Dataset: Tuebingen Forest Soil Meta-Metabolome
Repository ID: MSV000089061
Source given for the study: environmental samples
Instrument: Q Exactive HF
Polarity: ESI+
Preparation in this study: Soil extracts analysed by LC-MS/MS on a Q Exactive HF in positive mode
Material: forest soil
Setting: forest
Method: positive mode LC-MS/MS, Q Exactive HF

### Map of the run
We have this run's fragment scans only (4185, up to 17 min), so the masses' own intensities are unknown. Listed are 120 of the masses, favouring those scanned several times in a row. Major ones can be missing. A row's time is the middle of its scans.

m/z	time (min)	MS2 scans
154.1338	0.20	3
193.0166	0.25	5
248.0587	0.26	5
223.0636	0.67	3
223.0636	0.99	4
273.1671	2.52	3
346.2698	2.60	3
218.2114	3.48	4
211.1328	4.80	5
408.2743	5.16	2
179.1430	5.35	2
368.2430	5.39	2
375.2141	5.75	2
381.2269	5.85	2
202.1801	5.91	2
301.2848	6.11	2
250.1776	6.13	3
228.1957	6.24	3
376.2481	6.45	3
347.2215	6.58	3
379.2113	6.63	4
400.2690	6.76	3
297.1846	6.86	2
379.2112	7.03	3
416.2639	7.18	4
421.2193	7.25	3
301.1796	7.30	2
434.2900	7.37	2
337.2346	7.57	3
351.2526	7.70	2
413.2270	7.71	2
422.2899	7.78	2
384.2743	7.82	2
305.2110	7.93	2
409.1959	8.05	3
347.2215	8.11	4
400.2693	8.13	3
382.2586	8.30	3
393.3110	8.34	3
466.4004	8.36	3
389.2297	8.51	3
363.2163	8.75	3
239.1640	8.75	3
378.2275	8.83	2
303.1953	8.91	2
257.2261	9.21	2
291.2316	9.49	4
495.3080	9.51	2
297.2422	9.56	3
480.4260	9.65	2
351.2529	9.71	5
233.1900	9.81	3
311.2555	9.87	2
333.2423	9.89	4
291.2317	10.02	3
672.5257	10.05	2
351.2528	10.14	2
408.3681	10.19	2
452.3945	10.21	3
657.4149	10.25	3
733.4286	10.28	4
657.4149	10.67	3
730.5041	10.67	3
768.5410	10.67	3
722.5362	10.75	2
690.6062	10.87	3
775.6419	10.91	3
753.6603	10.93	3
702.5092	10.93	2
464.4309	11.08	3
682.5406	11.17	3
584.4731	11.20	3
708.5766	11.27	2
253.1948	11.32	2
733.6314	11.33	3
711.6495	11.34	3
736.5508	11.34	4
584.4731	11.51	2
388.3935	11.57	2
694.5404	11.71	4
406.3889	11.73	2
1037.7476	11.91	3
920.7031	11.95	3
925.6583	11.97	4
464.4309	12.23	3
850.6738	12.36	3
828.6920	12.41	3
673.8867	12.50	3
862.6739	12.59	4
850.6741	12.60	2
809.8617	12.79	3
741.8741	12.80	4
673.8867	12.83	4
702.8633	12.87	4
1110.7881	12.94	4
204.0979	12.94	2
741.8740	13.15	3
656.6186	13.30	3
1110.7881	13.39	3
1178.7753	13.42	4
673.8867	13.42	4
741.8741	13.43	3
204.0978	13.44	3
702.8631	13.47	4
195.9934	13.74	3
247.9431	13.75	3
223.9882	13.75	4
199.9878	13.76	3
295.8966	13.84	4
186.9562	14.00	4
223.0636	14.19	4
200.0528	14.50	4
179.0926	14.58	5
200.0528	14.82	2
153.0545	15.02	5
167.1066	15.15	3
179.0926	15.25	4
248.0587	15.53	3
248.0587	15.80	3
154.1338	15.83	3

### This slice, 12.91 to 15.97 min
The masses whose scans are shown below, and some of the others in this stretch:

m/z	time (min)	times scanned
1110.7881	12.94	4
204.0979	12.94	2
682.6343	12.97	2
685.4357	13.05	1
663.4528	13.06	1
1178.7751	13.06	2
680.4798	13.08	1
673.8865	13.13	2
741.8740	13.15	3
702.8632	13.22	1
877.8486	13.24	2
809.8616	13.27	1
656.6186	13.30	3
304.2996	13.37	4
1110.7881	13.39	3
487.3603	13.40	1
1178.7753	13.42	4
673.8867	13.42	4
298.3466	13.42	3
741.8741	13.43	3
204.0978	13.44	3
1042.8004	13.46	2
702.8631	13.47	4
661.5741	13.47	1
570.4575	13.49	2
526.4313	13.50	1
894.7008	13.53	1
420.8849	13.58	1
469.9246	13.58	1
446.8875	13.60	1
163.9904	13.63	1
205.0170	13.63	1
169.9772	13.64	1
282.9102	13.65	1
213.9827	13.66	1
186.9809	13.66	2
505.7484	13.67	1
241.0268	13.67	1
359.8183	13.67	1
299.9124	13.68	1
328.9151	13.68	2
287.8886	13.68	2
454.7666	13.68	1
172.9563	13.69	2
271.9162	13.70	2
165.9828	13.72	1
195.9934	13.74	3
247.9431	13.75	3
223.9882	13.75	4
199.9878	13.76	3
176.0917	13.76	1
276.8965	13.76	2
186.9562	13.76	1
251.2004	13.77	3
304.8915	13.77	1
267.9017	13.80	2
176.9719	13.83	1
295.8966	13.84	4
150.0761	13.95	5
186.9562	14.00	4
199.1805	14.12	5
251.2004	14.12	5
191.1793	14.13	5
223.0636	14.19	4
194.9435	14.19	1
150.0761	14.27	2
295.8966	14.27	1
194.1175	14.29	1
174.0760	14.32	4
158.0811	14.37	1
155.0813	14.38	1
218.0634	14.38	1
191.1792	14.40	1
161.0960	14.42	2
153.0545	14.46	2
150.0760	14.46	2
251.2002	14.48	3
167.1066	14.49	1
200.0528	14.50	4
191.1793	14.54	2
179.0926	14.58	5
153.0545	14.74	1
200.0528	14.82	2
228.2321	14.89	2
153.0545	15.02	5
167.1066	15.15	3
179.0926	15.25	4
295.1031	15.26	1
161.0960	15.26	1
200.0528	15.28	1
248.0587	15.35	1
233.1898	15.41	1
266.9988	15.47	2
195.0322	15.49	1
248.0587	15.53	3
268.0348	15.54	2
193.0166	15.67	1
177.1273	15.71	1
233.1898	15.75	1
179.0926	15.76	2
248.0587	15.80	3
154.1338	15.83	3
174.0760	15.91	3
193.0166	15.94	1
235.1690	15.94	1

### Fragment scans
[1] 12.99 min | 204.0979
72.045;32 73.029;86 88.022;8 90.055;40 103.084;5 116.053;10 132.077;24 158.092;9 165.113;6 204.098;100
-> Best ion formula, uncertain: C7H14N3O4+.
Assigned peaks:
- 72.045 C3H6NO+ (loss of C4H8N2O3)
- 73.029 C3H5O2+ (loss of C4H9N3O2)
- 90.055 C3H8NO2+ (loss of C4H6N2O2)
- 132.077 C4H10N3O2+ (loss of C3H4O2)
- 158.092 C6H12N3O2+ (loss of CH2O2)
- 204.098 precursor

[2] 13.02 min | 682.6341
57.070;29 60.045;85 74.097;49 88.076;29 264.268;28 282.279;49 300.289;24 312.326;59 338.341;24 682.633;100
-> Likely the lipid Cer 42:1;O4 (C42H83NO5, [M+H]+).
Assigned peaks:
- 57.070 C4H9+
- 60.045 C2H6NO+
- 74.097 C4H12N+
- 88.076 C4H10NO+
- 264.268 C18H34N+
- 282.279 C18H36NO+
- 312.326 C20H42NO+
- 338.341 C22H44NO+
- 682.633 precursor

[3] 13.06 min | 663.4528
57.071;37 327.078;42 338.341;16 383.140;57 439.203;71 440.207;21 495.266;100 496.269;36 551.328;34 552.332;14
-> Likely Tris(2,4-di-tert-butylphenyl)phosphate, CC(C)(C)c1ccc(OP(=O)(Oc2ccc(C(C)(C)C)cc2C(C)(C)C)Oc2ccc(C(C)(C)C)cc2C(C)(C)C)c(C(C)(C)C)c1 or a close isomer (C42H63O4P, [M+H]+). Class: Organic phosphoric acids and derivatives.
Assigned peaks:
- 57.071 C4H9+
- 327.078 C18H16O4P+
- 383.140 C22H24O4P+
- 439.203 C26H32O4P+
- 495.266 C30H40O4P+ (loss of C12H24)
- 551.328 C34H48O4P+ (loss of C8H16)
Candidates for C42H63O4P [M+H]+, with the chance of each:
- 44% Tris(2,4-di-tert-butylphenyl)phosphate, CC(C)(C)c1ccc(OP(=O)(Oc2ccc(C(C)(C)C)cc2C(C)(C)C)Oc2ccc(C(C)(C)C)cc2C(C)(C)C)c(C(C)(C)C)c1
- 56% something else

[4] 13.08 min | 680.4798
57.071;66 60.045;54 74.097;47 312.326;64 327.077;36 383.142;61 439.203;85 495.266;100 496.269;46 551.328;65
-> Appears at about the same time as scan 3, and the two masses fit one molecule, C42H63O4P, as [M+H]+ there and [M+NH4]+ here. So this ion is probably C42H67NO4P+.
Assigned peaks:
- 57.071 C4H9+
- 312.326 C20H42NO+
- 383.142 C22H24O4P+
- 439.203 C26H32O4P+
- 495.266 C30H40O4P+ (loss of C12H27N)
- 551.328 C34H48O4P+ (loss of C8H19N)

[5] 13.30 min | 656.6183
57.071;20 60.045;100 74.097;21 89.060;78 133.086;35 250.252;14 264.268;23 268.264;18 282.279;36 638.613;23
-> [M+H]+ of Cer 40:0;O4, C40H81NO5.
Assigned peaks:
- 57.071 C4H9+
- 60.045 C2H6NO+
- 74.097 C4H12N+
- 268.264 C17H34NO+
- 282.279 C18H36NO+

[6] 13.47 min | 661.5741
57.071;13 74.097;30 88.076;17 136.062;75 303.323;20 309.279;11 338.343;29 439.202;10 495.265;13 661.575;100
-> Ion formula C40H78NaO5+; adduct and structure open. Another ion of the same compound would help confirm this. Some main peaks are unassigned, so the spectrum may be mixed.

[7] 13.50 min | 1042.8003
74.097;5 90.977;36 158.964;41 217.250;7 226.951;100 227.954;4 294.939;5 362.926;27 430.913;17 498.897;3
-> Likely salt cluster ion.

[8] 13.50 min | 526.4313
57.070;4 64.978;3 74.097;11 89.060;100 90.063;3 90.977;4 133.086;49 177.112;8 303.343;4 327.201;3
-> Likely formula C27H56O8 ([M+NH4]+, ion C27H60NO8+). Class: Organooxygen compounds.
Candidates for C27H56O8 [M+NH4]+, with the chance of each:
- 19% CCCCCCCCCCCCCOCCOCCOCCOCCOCCOCCOCCO
- 10% CCCCCCCCCCCC(C)OCCOCCOCCOCCOCCOCCOCCO (in silico)
- 71% something else

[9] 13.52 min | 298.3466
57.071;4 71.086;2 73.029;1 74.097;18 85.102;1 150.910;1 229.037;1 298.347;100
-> Ion formula C20H44N+; adduct and structure open. Class: Organonitrogen compounds.
Assigned peaks:
- 57.071 C4H9+
- 71.086 C5H11+
- 74.097 C4H12N+
- 85.102 C6H13+
- 298.347 precursor

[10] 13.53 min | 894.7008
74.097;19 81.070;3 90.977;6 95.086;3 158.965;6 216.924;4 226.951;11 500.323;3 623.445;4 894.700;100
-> By mass alone: 95.086 C7H11+, 81.070 C6H9+. Formula: undetermined. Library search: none.

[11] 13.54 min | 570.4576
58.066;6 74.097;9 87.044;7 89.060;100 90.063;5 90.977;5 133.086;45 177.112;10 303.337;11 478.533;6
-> Likely formula C29H60O9 ([M+NH4]+, ion C29H64NO9+). Class: Organooxygen compounds.
Assigned peaks:
- 87.044 C4H7O2+
- 89.060 C4H9O2+
- 177.112 C8H17O4+
Candidates for C29H60O9 [M+NH4]+, with the chance of each:
- 26% CCCCCCCCCCCC(C)OCCOCCOCCOCCOCCOCCOCCOCCO
- 14% CCCCCCCCCCCCCOCCOCCOCCOCCOCCOCCOCCOCCO
- 4% CCCCCCCCCCC(CC)OCCOCCOCCOCCOCCOCCOCCOCCO (in silico)
- 3% CCCCCCC(CCCCCC)OCCOCCOCCOCCOCCOCCOCCOCCO (in silico)
- 53% something else

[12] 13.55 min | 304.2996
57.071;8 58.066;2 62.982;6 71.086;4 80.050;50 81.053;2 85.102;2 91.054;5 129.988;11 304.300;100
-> Cetylpyridinium, CCCCCCCCCCCCCCCC[n+]1ccccc1 or a close isomer (C21H38N, [M]+). Class: Pyridines and derivatives.
Assigned peaks:
- 57.071 C4H9+
- 58.066 C3H8N+
- 71.086 C5H11+
- 80.050 C5H6N+
- 91.054 C7H7+
- 304.300 precursor

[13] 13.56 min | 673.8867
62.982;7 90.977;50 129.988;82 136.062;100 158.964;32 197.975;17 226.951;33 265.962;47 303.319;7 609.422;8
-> Likely inorganic or metal-containing ion. A better scan would help confirm this.

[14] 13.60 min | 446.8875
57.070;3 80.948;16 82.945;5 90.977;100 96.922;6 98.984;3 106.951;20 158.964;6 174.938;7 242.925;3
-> Likely inorganic or metal-containing ion.

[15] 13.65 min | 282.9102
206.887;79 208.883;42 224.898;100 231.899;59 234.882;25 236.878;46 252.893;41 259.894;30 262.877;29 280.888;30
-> Likely inorganic or metal-containing ion.

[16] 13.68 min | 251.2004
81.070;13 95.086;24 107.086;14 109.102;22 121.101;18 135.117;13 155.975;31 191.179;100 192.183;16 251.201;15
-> Likely formula C16H26O2 ([M+H]+, ion C16H27O2+).
Assigned peaks:
- 81.070 C6H9+ (loss of C10H18O2)
- 95.086 C7H11+ (loss of C9H16O2)
- 107.086 C8H11+ (loss of C8H16O2)
- 109.102 C8H13+ (loss of C8H14O2)
- 135.117 C10H15+ (loss of C6H12O2)
- 191.179 C14H23+ (loss of C2H4O2)
- 251.201 precursor
Candidates for C16H26O2 [M+H]+, with the chance of each:
- 36% Sclareolide, CC1(C)CCCC2(C)C1CCC1(C)OC(=O)CC12
- 4% CC1CCC2C(C)(C)CCCC23CC(=O)OC13C
- 4% CC1CC2C(C)(C)CCCC2(C)C2CC(=O)OC12
- 3% CC1CCCC2(C)C1CCC(C)C21CCC(=O)O1
- 53% something else

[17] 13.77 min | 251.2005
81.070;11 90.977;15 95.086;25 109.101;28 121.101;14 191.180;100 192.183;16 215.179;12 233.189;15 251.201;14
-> Likely formula C16H26O2 ([M+H]+, ion C16H27O2+).
Assigned peaks:
- 81.070 C6H9+ (loss of C10H18O2)
- 95.086 C7H11+ (loss of C9H16O2)
- 109.101 C8H13+ (loss of C8H14O2)
- 191.180 C14H23+ (loss of C2H4O2)
- 215.179 C16H23+ (loss of 2 H2O)
- 251.201 precursor
Candidates for C16H26O2 [M+H]+, with the chance of each:
- 37% Sclareolide, CC1(C)CCCC2(C)C1CCC1(C)OC(=O)CC12
- 4% CC1CCC2C(C)(C)CCCC23CC(=O)OC13C
- 4% CC1CC2C(C)(C)CCCC2(C)C2CC(=O)OC12
- 3% CC1CCCC2(C)C1CCC(C)C21CCC(=O)O1
- 52% something else

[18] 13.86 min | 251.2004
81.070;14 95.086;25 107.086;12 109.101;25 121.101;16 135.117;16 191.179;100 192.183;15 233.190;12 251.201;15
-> Likely formula C16H26O2 ([M+H]+, ion C16H27O2+).
Assigned peaks:
- 81.070 C6H9+ (loss of C10H18O2)
- 95.086 C7H11+ (loss of C9H16O2)
- 107.086 C8H11+ (loss of C8H16O2)
- 109.101 C8H13+ (loss of C8H14O2)
- 135.117 C10H15+ (loss of C6H12O2)
- 191.179 C14H23+ (loss of C2H4O2)
- 233.190 C16H25O+ (loss of H2O)
- 251.201 precursor
Candidates for C16H26O2 [M+H]+, with the chance of each:
- 38% Sclareolide, CC1(C)CCCC2(C)C1CCC1(C)OC(=O)CC12
- 4% CC1CCC2C(C)(C)CCCC23CC(=O)OC13C
- 4% CC1CC2C(C)(C)CCCC2(C)C2CC(=O)OC12
- 3% CC1CCCC2(C)C1CCC(C)C21CCC(=O)O1
- 51% something else

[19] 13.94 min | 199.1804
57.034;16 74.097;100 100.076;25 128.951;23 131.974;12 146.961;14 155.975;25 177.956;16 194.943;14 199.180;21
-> Likely formula C11H22N2O ([M+H]+, ion C11H23N2O+). Class: Organic carbonic acids and derivatives.
Assigned peaks:
- 57.034 C3H5O+ (loss of C8H18N2)
- 74.097 C4H12N+ (loss of C7H11NO)
- 100.076 C5H10NO+ (loss of C6H13N)
- 199.180 precursor
Candidates for C11H22N2O [M+H]+, with the chance of each:
- 45% 3-cyclohexyl-1,1-diethylurea, CCN(CC)C(=O)NC1CCCCC1
- 55% something else

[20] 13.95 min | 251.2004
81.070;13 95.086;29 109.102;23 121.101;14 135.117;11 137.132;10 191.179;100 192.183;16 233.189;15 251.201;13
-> Likely formula C16H26O2 ([M+H]+, ion C16H27O2+).
Assigned peaks:
- 81.070 C6H9+ (loss of C10H18O2)
- 95.086 C7H11+ (loss of C9H16O2)
- 109.102 C8H13+ (loss of C8H14O2)
- 135.117 C10H15+ (loss of C6H12O2)
- 137.132 C10H17+ (loss of C6H10O2)
- 191.179 C14H23+ (loss of C2H4O2)
- 251.201 precursor
Candidates for C16H26O2 [M+H]+, with the chance of each:
- 38% Sclareolide, CC1(C)CCCC2(C)C1CCC1(C)OC(=O)CC12
- 4% CC1CCC2C(C)(C)CCCC23CC(=O)OC13C
- 4% CC1CC2C(C)(C)CCCC2(C)C2CC(=O)OC12
- 3% CC1CCCC2(C)C1CCC(C)C21CCC(=O)O1
- 51% something else

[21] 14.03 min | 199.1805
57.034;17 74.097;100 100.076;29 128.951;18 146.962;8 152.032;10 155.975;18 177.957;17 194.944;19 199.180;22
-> Likely formula C11H22N2O ([M+H]+, ion C11H23N2O+). Class: Organic carbonic acids and derivatives.
Assigned peaks:
- 57.034 C3H5O+ (loss of C8H18N2)
- 74.097 C4H12N+ (loss of C7H11NO)
- 100.076 C5H10NO+ (loss of C6H13N)
- 199.180 precursor
Candidates for C11H22N2O [M+H]+, with the chance of each:
- 45% 3-cyclohexyl-1,1-diethylurea, CCN(CC)C(=O)NC1CCCCC1
- 55% something else

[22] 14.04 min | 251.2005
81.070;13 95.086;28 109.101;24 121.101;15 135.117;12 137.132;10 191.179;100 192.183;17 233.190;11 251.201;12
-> Likely formula C16H26O2 ([M+H]+, ion C16H27O2+).
Assigned peaks:
- 81.070 C6H9+ (loss of C10H18O2)
- 95.086 C7H11+ (loss of C9H16O2)
- 109.101 C8H13+ (loss of C8H14O2)
- 135.117 C10H15+ (loss of C6H12O2)
- 137.132 C10H17+ (loss of C6H10O2)
- 191.179 C14H23+ (loss of C2H4O2)
- 233.190 C16H25O+ (loss of H2O)
- 251.201 precursor
Candidates for C16H26O2 [M+H]+, with the chance of each:
- 38% Sclareolide, CC1(C)CCCC2(C)C1CCC1(C)OC(=O)CC12
- 4% CC1CCC2C(C)(C)CCCC23CC(=O)OC13C
- 4% CC1CC2C(C)(C)CCCC2(C)C2CC(=O)OC12
- 3% CC1CCCC2(C)C1CCC(C)C21CCC(=O)O1
- 51% something else

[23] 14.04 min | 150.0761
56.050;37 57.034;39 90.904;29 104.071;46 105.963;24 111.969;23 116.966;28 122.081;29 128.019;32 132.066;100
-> Likely formula C5H11NO4 ([M+H]+, ion C5H12NO4+).
Assigned peaks:
- 56.050 C3H6N+ (loss of C2H6O4)
- 57.034 C3H5O+ (loss of C2H7NO3)
- 104.071 C4H10NO2+ (loss of CH2O2)
- 122.081 C4H12NO3+ (loss of CO)
- 132.066 C5H10NO3+ (loss of H2O)

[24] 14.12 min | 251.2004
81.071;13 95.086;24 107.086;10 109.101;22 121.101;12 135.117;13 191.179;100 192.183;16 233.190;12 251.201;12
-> Likely formula C16H26O2 ([M+H]+, ion C16H27O2+).
Assigned peaks:
- 81.071 C6H9+ (loss of C10H18O2)
- 95.086 C7H11+ (loss of C9H16O2)
- 107.086 C8H11+ (loss of C8H16O2)
- 109.101 C8H13+ (loss of C8H14O2)
- 135.117 C10H15+ (loss of C6H12O2)
- 191.179 C14H23+ (loss of C2H4O2)
- 233.190 C16H25O+ (loss of H2O)
- 251.201 precursor
Candidates for C16H26O2 [M+H]+, with the chance of each:
- 38% Sclareolide, CC1(C)CCCC2(C)C1CCC1(C)OC(=O)CC12
- 4% CC1CCC2C(C)(C)CCCC23CC(=O)OC13C
- 4% CC1CC2C(C)(C)CCCC2(C)C2CC(=O)OC12
- 3% CC1CCCC2(C)C1CCC(C)C21CCC(=O)O1
- 51% something else

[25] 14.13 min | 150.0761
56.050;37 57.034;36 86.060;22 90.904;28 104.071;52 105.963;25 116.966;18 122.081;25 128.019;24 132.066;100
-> Likely formula C5H11NO4 ([M+H]+, ion C5H12NO4+).
Assigned peaks:
- 56.050 C3H6N+ (loss of C2H6O4)
- 57.034 C3H5O+ (loss of C2H7NO3)
- 86.060 C4H8NO+ (loss of CH2O2 + H2O)
- 104.071 C4H10NO2+ (loss of CH2O2)
- 122.081 C4H12NO3+ (loss of CO)
- 132.066 C5H10NO3+ (loss of H2O)

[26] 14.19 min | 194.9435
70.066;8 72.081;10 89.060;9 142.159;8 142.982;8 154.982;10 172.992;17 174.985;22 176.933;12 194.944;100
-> Losses from the precursor: H2O to 176.933. Formula: undetermined. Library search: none.

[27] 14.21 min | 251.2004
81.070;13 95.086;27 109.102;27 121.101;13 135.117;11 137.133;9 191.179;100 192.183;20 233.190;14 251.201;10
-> Likely formula C16H26O2 ([M+H]+, ion C16H27O2+).
Assigned peaks:
- 81.070 C6H9+ (loss of C10H18O2)
- 95.086 C7H11+ (loss of C9H16O2)
- 109.102 C8H13+ (loss of C8H14O2)
- 135.117 C10H15+ (loss of C6H12O2)
- 137.133 C10H17+ (loss of C6H10O2)
- 191.179 C14H23+ (loss of C2H4O2)
- 233.190 C16H25O+ (loss of H2O)
- 251.201 precursor
Candidates for C16H26O2 [M+H]+, with the chance of each:
- 38% Sclareolide, CC1(C)CCCC2(C)C1CCC1(C)OC(=O)CC12
- 4% CC1CCC2C(C)(C)CCCC23CC(=O)OC13C
- 4% CC1CC2C(C)(C)CCCC2(C)C2CC(=O)OC12
- 3% CC1CCCC2(C)C1CCC(C)C21CCC(=O)O1
- 51% something else

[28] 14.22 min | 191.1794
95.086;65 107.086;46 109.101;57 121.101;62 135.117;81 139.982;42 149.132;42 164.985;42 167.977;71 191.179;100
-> Ion formula C14H23+; adduct and structure open.
Assigned peaks:
- 95.086 C7H11+ (loss of C7H12)
- 107.086 C8H11+ (loss of C6H12)
- 109.101 C8H13+ (loss of C6H10)
- 135.117 C10H15+ (loss of C4H8)
- 149.132 C11H17+ (loss of C3H6)
- 191.179 precursor

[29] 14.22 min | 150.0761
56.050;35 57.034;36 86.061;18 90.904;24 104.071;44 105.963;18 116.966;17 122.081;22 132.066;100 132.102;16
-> Likely formula C5H11NO4 ([M+H]+, ion C5H12NO4+).
Assigned peaks:
- 56.050 C3H6N+ (loss of C2H6O4)
- 57.034 C3H5O+ (loss of C2H7NO3)
- 86.061 C4H8NO+ (loss of CH2O2 + H2O)
- 104.071 C4H10NO2+ (loss of CH2O2)
- 122.081 C4H12NO3+ (loss of CO)
- 132.066 C5H10NO3+ (loss of H2O)

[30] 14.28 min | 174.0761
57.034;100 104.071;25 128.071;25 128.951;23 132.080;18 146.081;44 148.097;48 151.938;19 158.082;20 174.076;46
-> Ion formula C7H12NO4+; adduct and structure open.
Assigned peaks:
- 57.034 C3H5O+ (loss of C4H7NO3)
- 104.071 C4H10NO2+ (loss of C3H2O2)
- 128.071 C6H10NO2+ (loss of CH2O2)
- 146.081 C6H12NO3+ (loss of CO)
- 174.076 precursor

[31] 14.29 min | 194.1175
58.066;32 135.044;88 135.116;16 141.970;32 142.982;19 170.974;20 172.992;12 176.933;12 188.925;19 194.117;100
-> Ion formula C11H16NO2+; adduct and structure open.
Assigned peaks:
- 58.066 C3H8N+ (loss of C8H8O2)
- 135.044 C8H7O2+ (loss of C3H9N)
- 135.116 C10H15+ (loss of CHNO2)
- 194.117 precursor

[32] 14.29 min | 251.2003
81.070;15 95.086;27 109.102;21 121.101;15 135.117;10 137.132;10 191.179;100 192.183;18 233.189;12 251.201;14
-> Likely formula C16H26O2 ([M+H]+, ion C16H27O2+).
Assigned peaks:
- 81.070 C6H9+ (loss of C10H18O2)
- 95.086 C7H11+ (loss of C9H16O2)
- 109.102 C8H13+ (loss of C8H14O2)
- 135.117 C10H15+ (loss of C6H12O2)
- 137.132 C10H17+ (loss of C6H10O2)
- 191.179 C14H23+ (loss of C2H4O2)
- 251.201 precursor
Candidates for C16H26O2 [M+H]+, with the chance of each:
- 38% Sclareolide, CC1(C)CCCC2(C)C1CCC1(C)OC(=O)CC12
- 4% CC1CCC2C(C)(C)CCCC23CC(=O)OC13C
- 4% CC1CC2C(C)(C)CCCC2(C)C2CC(=O)OC12
- 3% CC1CCCC2(C)C1CCC(C)C21CCC(=O)O1
- 51% something else

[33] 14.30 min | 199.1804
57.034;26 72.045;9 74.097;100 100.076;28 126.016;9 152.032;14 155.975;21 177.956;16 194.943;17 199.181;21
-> Likely formula C11H22N2O ([M+H]+, ion C11H23N2O+). Class: Organic carbonic acids and derivatives.
Assigned peaks:
- 57.034 C3H5O+ (loss of C8H18N2)
- 72.045 C3H6NO+ (loss of C8H17N)
- 74.097 C4H12N+ (loss of C7H11NO)
- 100.076 C5H10NO+ (loss of C6H13N)
- 199.181 precursor
Candidates for C11H22N2O [M+H]+, with the chance of each:
- 45% 3-cyclohexyl-1,1-diethylurea, CCN(CC)C(=O)NC1CCCCC1
- 55% something else

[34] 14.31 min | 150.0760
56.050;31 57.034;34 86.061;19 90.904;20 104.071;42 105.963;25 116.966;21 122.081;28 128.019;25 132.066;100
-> Likely formula C5H11NO4 ([M+H]+, ion C5H12NO4+).
Assigned peaks:
- 56.050 C3H6N+ (loss of C2H6O4)
- 57.034 C3H5O+ (loss of C2H7NO3)
- 86.061 C4H8NO+ (loss of CH2O2 + H2O)
- 104.071 C4H10NO2+ (loss of CH2O2)
- 122.081 C4H12NO3+ (loss of CO)
- 132.066 C5H10NO3+ (loss of H2O)

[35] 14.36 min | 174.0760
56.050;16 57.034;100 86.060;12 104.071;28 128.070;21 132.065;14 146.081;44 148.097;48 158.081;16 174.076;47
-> Ion formula C7H12NO4+; adduct and structure open.
Assigned peaks:
- 56.050 C3H6N+ (loss of C4H6O4)
- 57.034 C3H5O+ (loss of C4H7NO3)
- 86.060 C4H8NO+ (loss of C3H4O3)
- 104.071 C4H10NO2+ (loss of C3H2O2)
- 128.070 C6H10NO2+ (loss of CH2O2)
- 132.065 C5H10NO3+ (loss of C2H2O)
- 146.081 C6H12NO3+ (loss of CO)
- 174.076 precursor

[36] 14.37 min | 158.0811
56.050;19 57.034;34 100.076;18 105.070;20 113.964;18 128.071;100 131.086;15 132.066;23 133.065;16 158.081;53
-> Ion formula C7H12NO3+; adduct and structure open.
Assigned peaks:
- 56.050 C3H6N+ (loss of C4H6O3)
- 57.034 C3H5O+ (loss of C4H7NO2)
- 100.076 C5H10NO+ (loss of C2H2O2)
- 128.071 C6H10NO2+ (loss of CH2O)
- 132.066 C5H10NO3+ (loss of C2H2)
- 158.081 precursor

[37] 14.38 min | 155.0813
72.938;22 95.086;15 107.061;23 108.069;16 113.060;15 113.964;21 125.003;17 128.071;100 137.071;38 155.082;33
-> Likely formula C7H10N2O2 ([M+H]+, ion C7H11N2O2+).
Assigned peaks:
- 107.061 C6H7N2+ (loss of CH4O2)
- 108.069 C6H8N2+•
- 113.060 C6H9O2+ (loss of CH2N2)
- 128.071 C6H10NO2+ (loss of HCN)
- 137.071 C7H9N2O+ (loss of H2O)
- 155.082 precursor

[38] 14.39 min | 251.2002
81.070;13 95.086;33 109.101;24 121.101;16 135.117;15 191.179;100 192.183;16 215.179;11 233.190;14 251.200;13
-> Likely formula C16H26O2 ([M+H]+, ion C16H27O2+).
Assigned peaks:
- 81.070 C6H9+ (loss of C10H18O2)
- 95.086 C7H11+ (loss of C9H16O2)
- 109.101 C8H13+ (loss of C8H14O2)
- 135.117 C10H15+ (loss of C6H12O2)
- 191.179 C14H23+ (loss of C2H4O2)
- 215.179 C16H23+ (loss of 2 H2O)
- 233.190 C16H25O+ (loss of H2O)
- 251.200 precursor
Candidates for C16H26O2 [M+H]+, with the chance of each:
- 38% Sclareolide, CC1(C)CCCC2(C)C1CCC1(C)OC(=O)CC12
- 4% CC1CCC2C(C)(C)CCCC23CC(=O)OC13C
- 4% CC1CC2C(C)(C)CCCC2(C)C2CC(=O)OC12
- 3% CC1CCCC2(C)C1CCC(C)C21CCC(=O)O1
- 51% something else

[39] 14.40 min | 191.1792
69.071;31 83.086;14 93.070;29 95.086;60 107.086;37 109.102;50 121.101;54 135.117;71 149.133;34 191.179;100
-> Ion formula C14H23+; adduct and structure open.
Assigned peaks:
- 69.071 C5H9+ (loss of C9H14)
- 83.086 C6H11+ (loss of C8H12)
- 93.070 C7H9+ (loss of C7H14)
- 95.086 C7H11+ (loss of C7H12)
- 107.086 C8H11+ (loss of C6H12)
- 109.102 C8H13+ (loss of C6H10)
- 135.117 C10H15+ (loss of C4H8)
- 149.133 C11H17+ (loss of C3H6)
- 191.179 precursor

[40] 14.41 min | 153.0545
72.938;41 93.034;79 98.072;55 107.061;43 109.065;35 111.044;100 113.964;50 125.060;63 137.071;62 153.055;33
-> Ion formula C8H9O3+; adduct and structure open.
Assigned peaks:
- 93.034 C6H5O+ (loss of C2H4O2)
- 109.065 C7H9O+ (loss of CO2)
- 111.044 C6H7O2+ (loss of C2H2O)
- 125.060 C7H9O2+ (loss of CO)
- 153.055 precursor
Candidates for C8H8O3 [M+H]+, with the chance of each:
- 25% Tetrahydrophthalic anhydride, O=C1OC(=O)C2CC=CCC12
- 13% 3-Hydroxyphenylacetic acid, O=C(O)Cc1cccc(O)c1
- 3% 7-methylidene-3,9-dioxatricyclo[4.3.0.02,4]nonan-8-one, C=C1C(=O)OC2C1CC1OC12
- 59% something else

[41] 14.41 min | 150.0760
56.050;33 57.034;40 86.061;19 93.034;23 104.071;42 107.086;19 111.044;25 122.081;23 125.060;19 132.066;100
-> Likely formula C5H11NO4 ([M+H]+, ion C5H12NO4+).
Assigned peaks:
- 56.050 C3H6N+ (loss of C2H6O4)
- 57.034 C3H5O+ (loss of C2H7NO3)
- 86.061 C4H8NO+ (loss of CH2O2 + H2O)
- 104.071 C4H10NO2+ (loss of CH2O2)
- 122.081 C4H12NO3+ (loss of CO)
- 132.066 C5H10NO3+ (loss of H2O)

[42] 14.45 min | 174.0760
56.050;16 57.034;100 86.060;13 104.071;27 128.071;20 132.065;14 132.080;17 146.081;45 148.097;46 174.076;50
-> Ion formula C7H12NO4+; adduct and structure open.
Assigned peaks:
- 56.050 C3H6N+ (loss of C4H6O4)
- 57.034 C3H5O+ (loss of C4H7NO3)
- 86.060 C4H8NO+ (loss of C3H4O3)
- 104.071 C4H10NO2+ (loss of C3H2O2)
- 128.071 C6H10NO2+ (loss of CH2O2)
- 132.065 C5H10NO3+ (loss of C2H2O)
- 146.081 C6H12NO3+ (loss of CO)
- 174.076 precursor
Candidates for C7H11NO4 [M+H]+, with the chance of each:
- 19% 2-(2-oxobutanoylamino)propanoic acid, CCC(=O)C(=O)NC(C)C(=O)O
- 81% something else

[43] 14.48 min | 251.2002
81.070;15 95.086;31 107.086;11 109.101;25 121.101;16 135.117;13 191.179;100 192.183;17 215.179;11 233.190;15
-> Likely formula C16H26O2 ([M+H]+, ion C16H27O2+).
Assigned peaks:
- 81.070 C6H9+ (loss of C10H18O2)
- 95.086 C7H11+ (loss of C9H16O2)
- 107.086 C8H11+ (loss of C8H16O2)
- 109.101 C8H13+ (loss of C8H14O2)
- 135.117 C10H15+ (loss of C6H12O2)
- 191.179 C14H23+ (loss of C2H4O2)
- 215.179 C16H23+ (loss of 2 H2O)
- 233.190 C16H25O+ (loss of H2O)
Candidates for C16H26O2 [M+H]+, with the chance of each:
- 38% Sclareolide, CC1(C)CCCC2(C)C1CCC1(C)OC(=O)CC12
- 4% CC1CCC2C(C)(C)CCCC23CC(=O)OC13C
- 4% CC1CC2C(C)(C)CCCC2(C)C2CC(=O)OC12
- 3% CC1CCCC2(C)C1CCC(C)C21CCC(=O)O1
- 51% something else

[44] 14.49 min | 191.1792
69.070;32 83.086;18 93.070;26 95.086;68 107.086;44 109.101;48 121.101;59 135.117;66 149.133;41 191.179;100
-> Ion formula C14H23+; adduct and structure open.
Assigned peaks:
- 69.070 C5H9+ (loss of C9H14)
- 83.086 C6H11+ (loss of C8H12)
- 93.070 C7H9+ (loss of C7H14)
- 95.086 C7H11+ (loss of C7H12)
- 107.086 C8H11+ (loss of C6H12)
- 109.101 C8H13+ (loss of C6H10)
- 135.117 C10H15+ (loss of C4H8)
- 149.133 C11H17+ (loss of C3H6)
- 191.179 precursor

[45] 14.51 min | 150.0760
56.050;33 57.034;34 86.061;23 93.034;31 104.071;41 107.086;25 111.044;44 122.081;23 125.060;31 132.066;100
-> Likely formula C5H11NO4 ([M+H]+, ion C5H12NO4+).
Assigned peaks:
- 56.050 C3H6N+ (loss of C2H6O4)
- 57.034 C3H5O+ (loss of C2H7NO3)
- 86.061 C4H8NO+ (loss of CH2O2 + H2O)
- 104.071 C4H10NO2+ (loss of CH2O2)
- 122.081 C4H12NO3+ (loss of CO)
- 132.066 C5H10NO3+ (loss of H2O)

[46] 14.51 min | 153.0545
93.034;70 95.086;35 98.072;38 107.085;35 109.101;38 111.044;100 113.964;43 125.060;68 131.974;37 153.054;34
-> Ion formula C8H9O3+; adduct and structure open.
Assigned peaks:
- 93.034 C6H5O+ (loss of C2H4O2)
- 111.044 C6H7O2+ (loss of C2H2O)
- 125.060 C7H9O2+ (loss of CO)
- 153.054 precursor
Candidates for C8H8O3 [M+H]+, with the chance of each:
- 4% Vanillin, COc1cc(C=O)ccc1O
- 4% 3,10-dioxatricyclo[5.2.1.02,6]dec-8-en-4-one, O=C1CC2C3C=CC(O3)C2O1
- 3% 7-methylidene-3,9-dioxatricyclo[4.3.0.02,4]nonan-8-one, C=C1C(=O)OC2C1CC1OC12
- 89% something else

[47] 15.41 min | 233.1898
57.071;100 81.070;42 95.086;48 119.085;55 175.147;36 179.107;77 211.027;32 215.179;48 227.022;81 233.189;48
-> Ion formula C16H25O+; adduct and structure open.
Assigned peaks:
- 57.071 C4H9+ (loss of C12H16O)
- 81.070 C6H9+ (loss of C10H16O)
- 95.086 C7H11+ (loss of C9H14O)
- 119.085 C9H11+ (loss of C7H14O)
- 175.147 C13H19+ (loss of C3H6O)
- 215.179 C16H23+ (loss of H2O)
- 233.189 precursor

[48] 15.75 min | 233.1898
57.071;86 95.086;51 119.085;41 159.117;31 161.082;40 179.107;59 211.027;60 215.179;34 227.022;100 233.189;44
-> Ion formula C16H25O+; adduct and structure open.
Assigned peaks:
- 57.071 C4H9+ (loss of C12H16O)
- 95.086 C7H11+ (loss of C9H14O)
- 119.085 C9H11+ (loss of C7H14O)
- 159.117 C12H15+ (loss of C4H10O)
- 215.179 C16H23+ (loss of H2O)
- 233.189 precursor

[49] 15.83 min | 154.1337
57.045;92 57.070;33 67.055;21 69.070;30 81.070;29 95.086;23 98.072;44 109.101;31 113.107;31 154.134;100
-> Ion formula C8H16N3+; adduct and structure open.
Assigned peaks:
- 57.045 C2H5N2+ (loss of C6H11N)
- 57.070 C4H9+ (loss of C4H7N3)
- 67.055 C5H7+ (loss of C3H9N3)
- 69.070 C5H9+ (loss of C3H7N3)
- 81.070 C6H9+ (loss of C2H7N3)
- 95.086 C7H11+ (loss of CH5N3)
- 98.072 C4H8N3+ (loss of C4H8)
- 113.107 C6H13N2+ (loss of C2H3N)
- 154.134 precursor

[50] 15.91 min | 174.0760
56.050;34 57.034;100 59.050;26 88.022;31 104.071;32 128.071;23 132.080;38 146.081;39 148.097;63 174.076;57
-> Ion formula C7H12NO4+; adduct and structure open.

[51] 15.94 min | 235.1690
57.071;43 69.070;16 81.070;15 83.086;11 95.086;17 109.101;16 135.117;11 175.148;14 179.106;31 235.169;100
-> Likely formula C15H22O2 ([M+H]+, ion C15H23O2+).
Assigned peaks:
- 57.071 C4H9+ (loss of C11H14O2)
- 69.070 C5H9+ (loss of C10H14O2)
- 81.070 C6H9+ (loss of C9H14O2)
- 83.086 C6H11+ (loss of C9H12O2)
- 95.086 C7H11+ (loss of C8H12O2)
- 109.101 C8H13+ (loss of C7H10O2)
- 135.117 C10H15+ (loss of C5H8O2)
- 175.148 C13H19+ (loss of C2H4O2)
- 179.106 C11H15O2+ (loss of C4H8)
- 235.169 precursor
Candidates for C15H22O2 [M+H]+, with the chance of each:
- 11% 3,5-Ditert-butyl-4-hydroxybenzaldehyde, CC(C)(C)c1cc(C=O)cc(C(C)(C)C)c1O
- 11% 3,5-Di-tert-butylsalicylaldehyde, CC(C)(C)c1cc(C=O)c(O)c(C(C)(C)C)c1
- 4% 3,5-Di-tert-butylbenzoic acid, CC(C)(C)c1cc(C(=O)O)cc(C(C)(C)C)c1
- 74% something else

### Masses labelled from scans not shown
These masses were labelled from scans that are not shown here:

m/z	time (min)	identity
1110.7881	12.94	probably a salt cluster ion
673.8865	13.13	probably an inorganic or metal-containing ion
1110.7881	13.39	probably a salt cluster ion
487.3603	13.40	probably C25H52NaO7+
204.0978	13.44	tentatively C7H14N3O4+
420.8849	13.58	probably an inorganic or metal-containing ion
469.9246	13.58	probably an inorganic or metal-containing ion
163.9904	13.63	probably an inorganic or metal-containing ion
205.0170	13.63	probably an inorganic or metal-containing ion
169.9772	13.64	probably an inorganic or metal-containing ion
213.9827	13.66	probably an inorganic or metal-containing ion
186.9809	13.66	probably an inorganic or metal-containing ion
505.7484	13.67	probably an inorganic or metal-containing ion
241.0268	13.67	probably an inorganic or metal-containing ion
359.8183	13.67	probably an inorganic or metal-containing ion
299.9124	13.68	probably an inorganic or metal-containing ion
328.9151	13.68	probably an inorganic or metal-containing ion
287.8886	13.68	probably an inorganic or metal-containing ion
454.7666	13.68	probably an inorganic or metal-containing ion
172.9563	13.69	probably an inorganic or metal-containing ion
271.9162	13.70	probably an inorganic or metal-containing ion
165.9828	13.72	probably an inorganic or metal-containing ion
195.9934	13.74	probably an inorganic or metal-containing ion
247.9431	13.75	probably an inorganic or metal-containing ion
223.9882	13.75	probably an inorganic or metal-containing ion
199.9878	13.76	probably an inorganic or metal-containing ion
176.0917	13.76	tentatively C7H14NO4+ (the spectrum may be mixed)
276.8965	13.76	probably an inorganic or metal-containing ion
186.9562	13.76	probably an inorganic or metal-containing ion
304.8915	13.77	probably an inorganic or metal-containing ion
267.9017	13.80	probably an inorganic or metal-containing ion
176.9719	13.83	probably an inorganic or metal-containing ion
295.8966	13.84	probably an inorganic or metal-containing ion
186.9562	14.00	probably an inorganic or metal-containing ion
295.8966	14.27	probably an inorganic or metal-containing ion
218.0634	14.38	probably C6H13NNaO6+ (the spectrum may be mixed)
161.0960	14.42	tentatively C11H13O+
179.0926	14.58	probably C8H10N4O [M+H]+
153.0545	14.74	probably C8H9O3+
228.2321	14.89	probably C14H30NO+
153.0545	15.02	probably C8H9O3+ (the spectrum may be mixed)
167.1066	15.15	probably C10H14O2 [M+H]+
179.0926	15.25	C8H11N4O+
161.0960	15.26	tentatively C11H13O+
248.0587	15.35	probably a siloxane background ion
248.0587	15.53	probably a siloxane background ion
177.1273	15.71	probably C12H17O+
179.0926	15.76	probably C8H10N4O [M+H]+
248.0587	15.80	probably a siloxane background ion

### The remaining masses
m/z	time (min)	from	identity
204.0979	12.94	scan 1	tentatively C7H14N3O4+
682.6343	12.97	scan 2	likely Cer 42:1;O4, C42H83NO5 [M+H]+
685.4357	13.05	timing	probably [M+Na]+ of the molecule that gives 663.4528 (likely Tris(2,4-di-tert-butylphenyl)phosphate or an isomer), usually a lab contaminant
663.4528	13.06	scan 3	likely Tris(2,4-di-tert-butylphenyl)phosphate or an isomer, C42H63O4P [M+H]+, usually a lab contaminant
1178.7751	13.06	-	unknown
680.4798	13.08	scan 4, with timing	probably [M+NH4]+ of the molecule that gives 663.4528 (likely Tris(2,4-di-tert-butylphenyl)phosphate or an isomer), usually a lab contaminant
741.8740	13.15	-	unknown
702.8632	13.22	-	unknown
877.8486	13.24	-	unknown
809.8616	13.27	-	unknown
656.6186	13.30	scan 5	Cer 40:0;O4, C40H81NO5 [M+H]+
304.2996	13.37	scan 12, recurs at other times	Cetylpyridinium or an isomer, C21H38N [M]+, usually a lab contaminant (perhaps background, or a peak's tail)
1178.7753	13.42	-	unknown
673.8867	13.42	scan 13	probably an inorganic or metal-containing ion
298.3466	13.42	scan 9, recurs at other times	C20H44N+ (perhaps background, or a peak's tail)
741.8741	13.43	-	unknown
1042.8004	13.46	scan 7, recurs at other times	probably a salt cluster ion (perhaps background, or a peak's tail)
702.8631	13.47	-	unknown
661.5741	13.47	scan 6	probably C40H78NaO5+ (the spectrum may be mixed)
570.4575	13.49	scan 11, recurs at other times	probably C29H60O9 [M+NH4]+ (perhaps background, or a peak's tail)
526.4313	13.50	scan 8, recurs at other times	probably C27H56O8 [M+NH4]+ (perhaps background, or a peak's tail)
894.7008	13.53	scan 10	unknown
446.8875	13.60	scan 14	probably an inorganic or metal-containing ion
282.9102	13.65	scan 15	probably an inorganic or metal-containing ion
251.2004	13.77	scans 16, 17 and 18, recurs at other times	probably C16H26O2 [M+H]+ (perhaps background, or a peak's tail)
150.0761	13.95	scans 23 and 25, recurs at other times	probably C5H11NO4 [M+H]+ (perhaps background, or a peak's tail)
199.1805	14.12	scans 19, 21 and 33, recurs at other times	probably C11H22N2O [M+H]+ (perhaps background, or a peak's tail)
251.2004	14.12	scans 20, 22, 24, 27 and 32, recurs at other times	probably C16H26O2 [M+H]+ (perhaps background, or a peak's tail)
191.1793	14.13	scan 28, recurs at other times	C14H23+ (perhaps background, or a peak's tail)
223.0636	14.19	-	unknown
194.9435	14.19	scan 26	unknown
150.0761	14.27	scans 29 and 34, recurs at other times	probably C5H11NO4 [M+H]+ (perhaps background, or a peak's tail)
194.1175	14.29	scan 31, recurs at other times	C11H16NO2+ (perhaps background, or a peak's tail)
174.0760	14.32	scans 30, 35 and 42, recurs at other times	C7H12NO4+ (perhaps background, or a peak's tail)
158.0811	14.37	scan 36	C7H12NO3+
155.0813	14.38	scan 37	probably C7H10N2O2 [M+H]+
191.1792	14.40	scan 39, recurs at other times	C14H23+ (perhaps background, or a peak's tail)
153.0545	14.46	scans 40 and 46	C8H9O3+
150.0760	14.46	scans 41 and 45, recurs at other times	probably C5H11NO4 [M+H]+ (perhaps background, or a peak's tail)
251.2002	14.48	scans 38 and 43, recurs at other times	probably C16H26O2 [M+H]+ (perhaps background, or a peak's tail)
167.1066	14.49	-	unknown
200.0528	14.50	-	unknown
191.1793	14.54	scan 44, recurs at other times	C14H23+ (perhaps background, or a peak's tail)
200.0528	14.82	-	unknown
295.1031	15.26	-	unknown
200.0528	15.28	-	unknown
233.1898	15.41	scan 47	C16H25O+
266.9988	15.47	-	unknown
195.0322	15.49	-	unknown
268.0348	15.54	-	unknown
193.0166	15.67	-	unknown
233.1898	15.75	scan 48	C16H25O+
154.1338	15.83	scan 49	C8H16N3+
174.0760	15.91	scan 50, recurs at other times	probably C7H12NO4+ (perhaps background, or a peak's tail)
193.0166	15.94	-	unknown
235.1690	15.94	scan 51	probably C15H22O2 [M+H]+

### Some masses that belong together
- At 13.06 min, 3 masses probably come from one molecule, likely Tris(2,4-di-tert-butylphenyl)phosphate or an isomer (C42H63O4P), usually a lab contaminant: 663.4528 [M+H]+, 685.4357 [M+Na]+ and 680.4798 [M+NH4]+.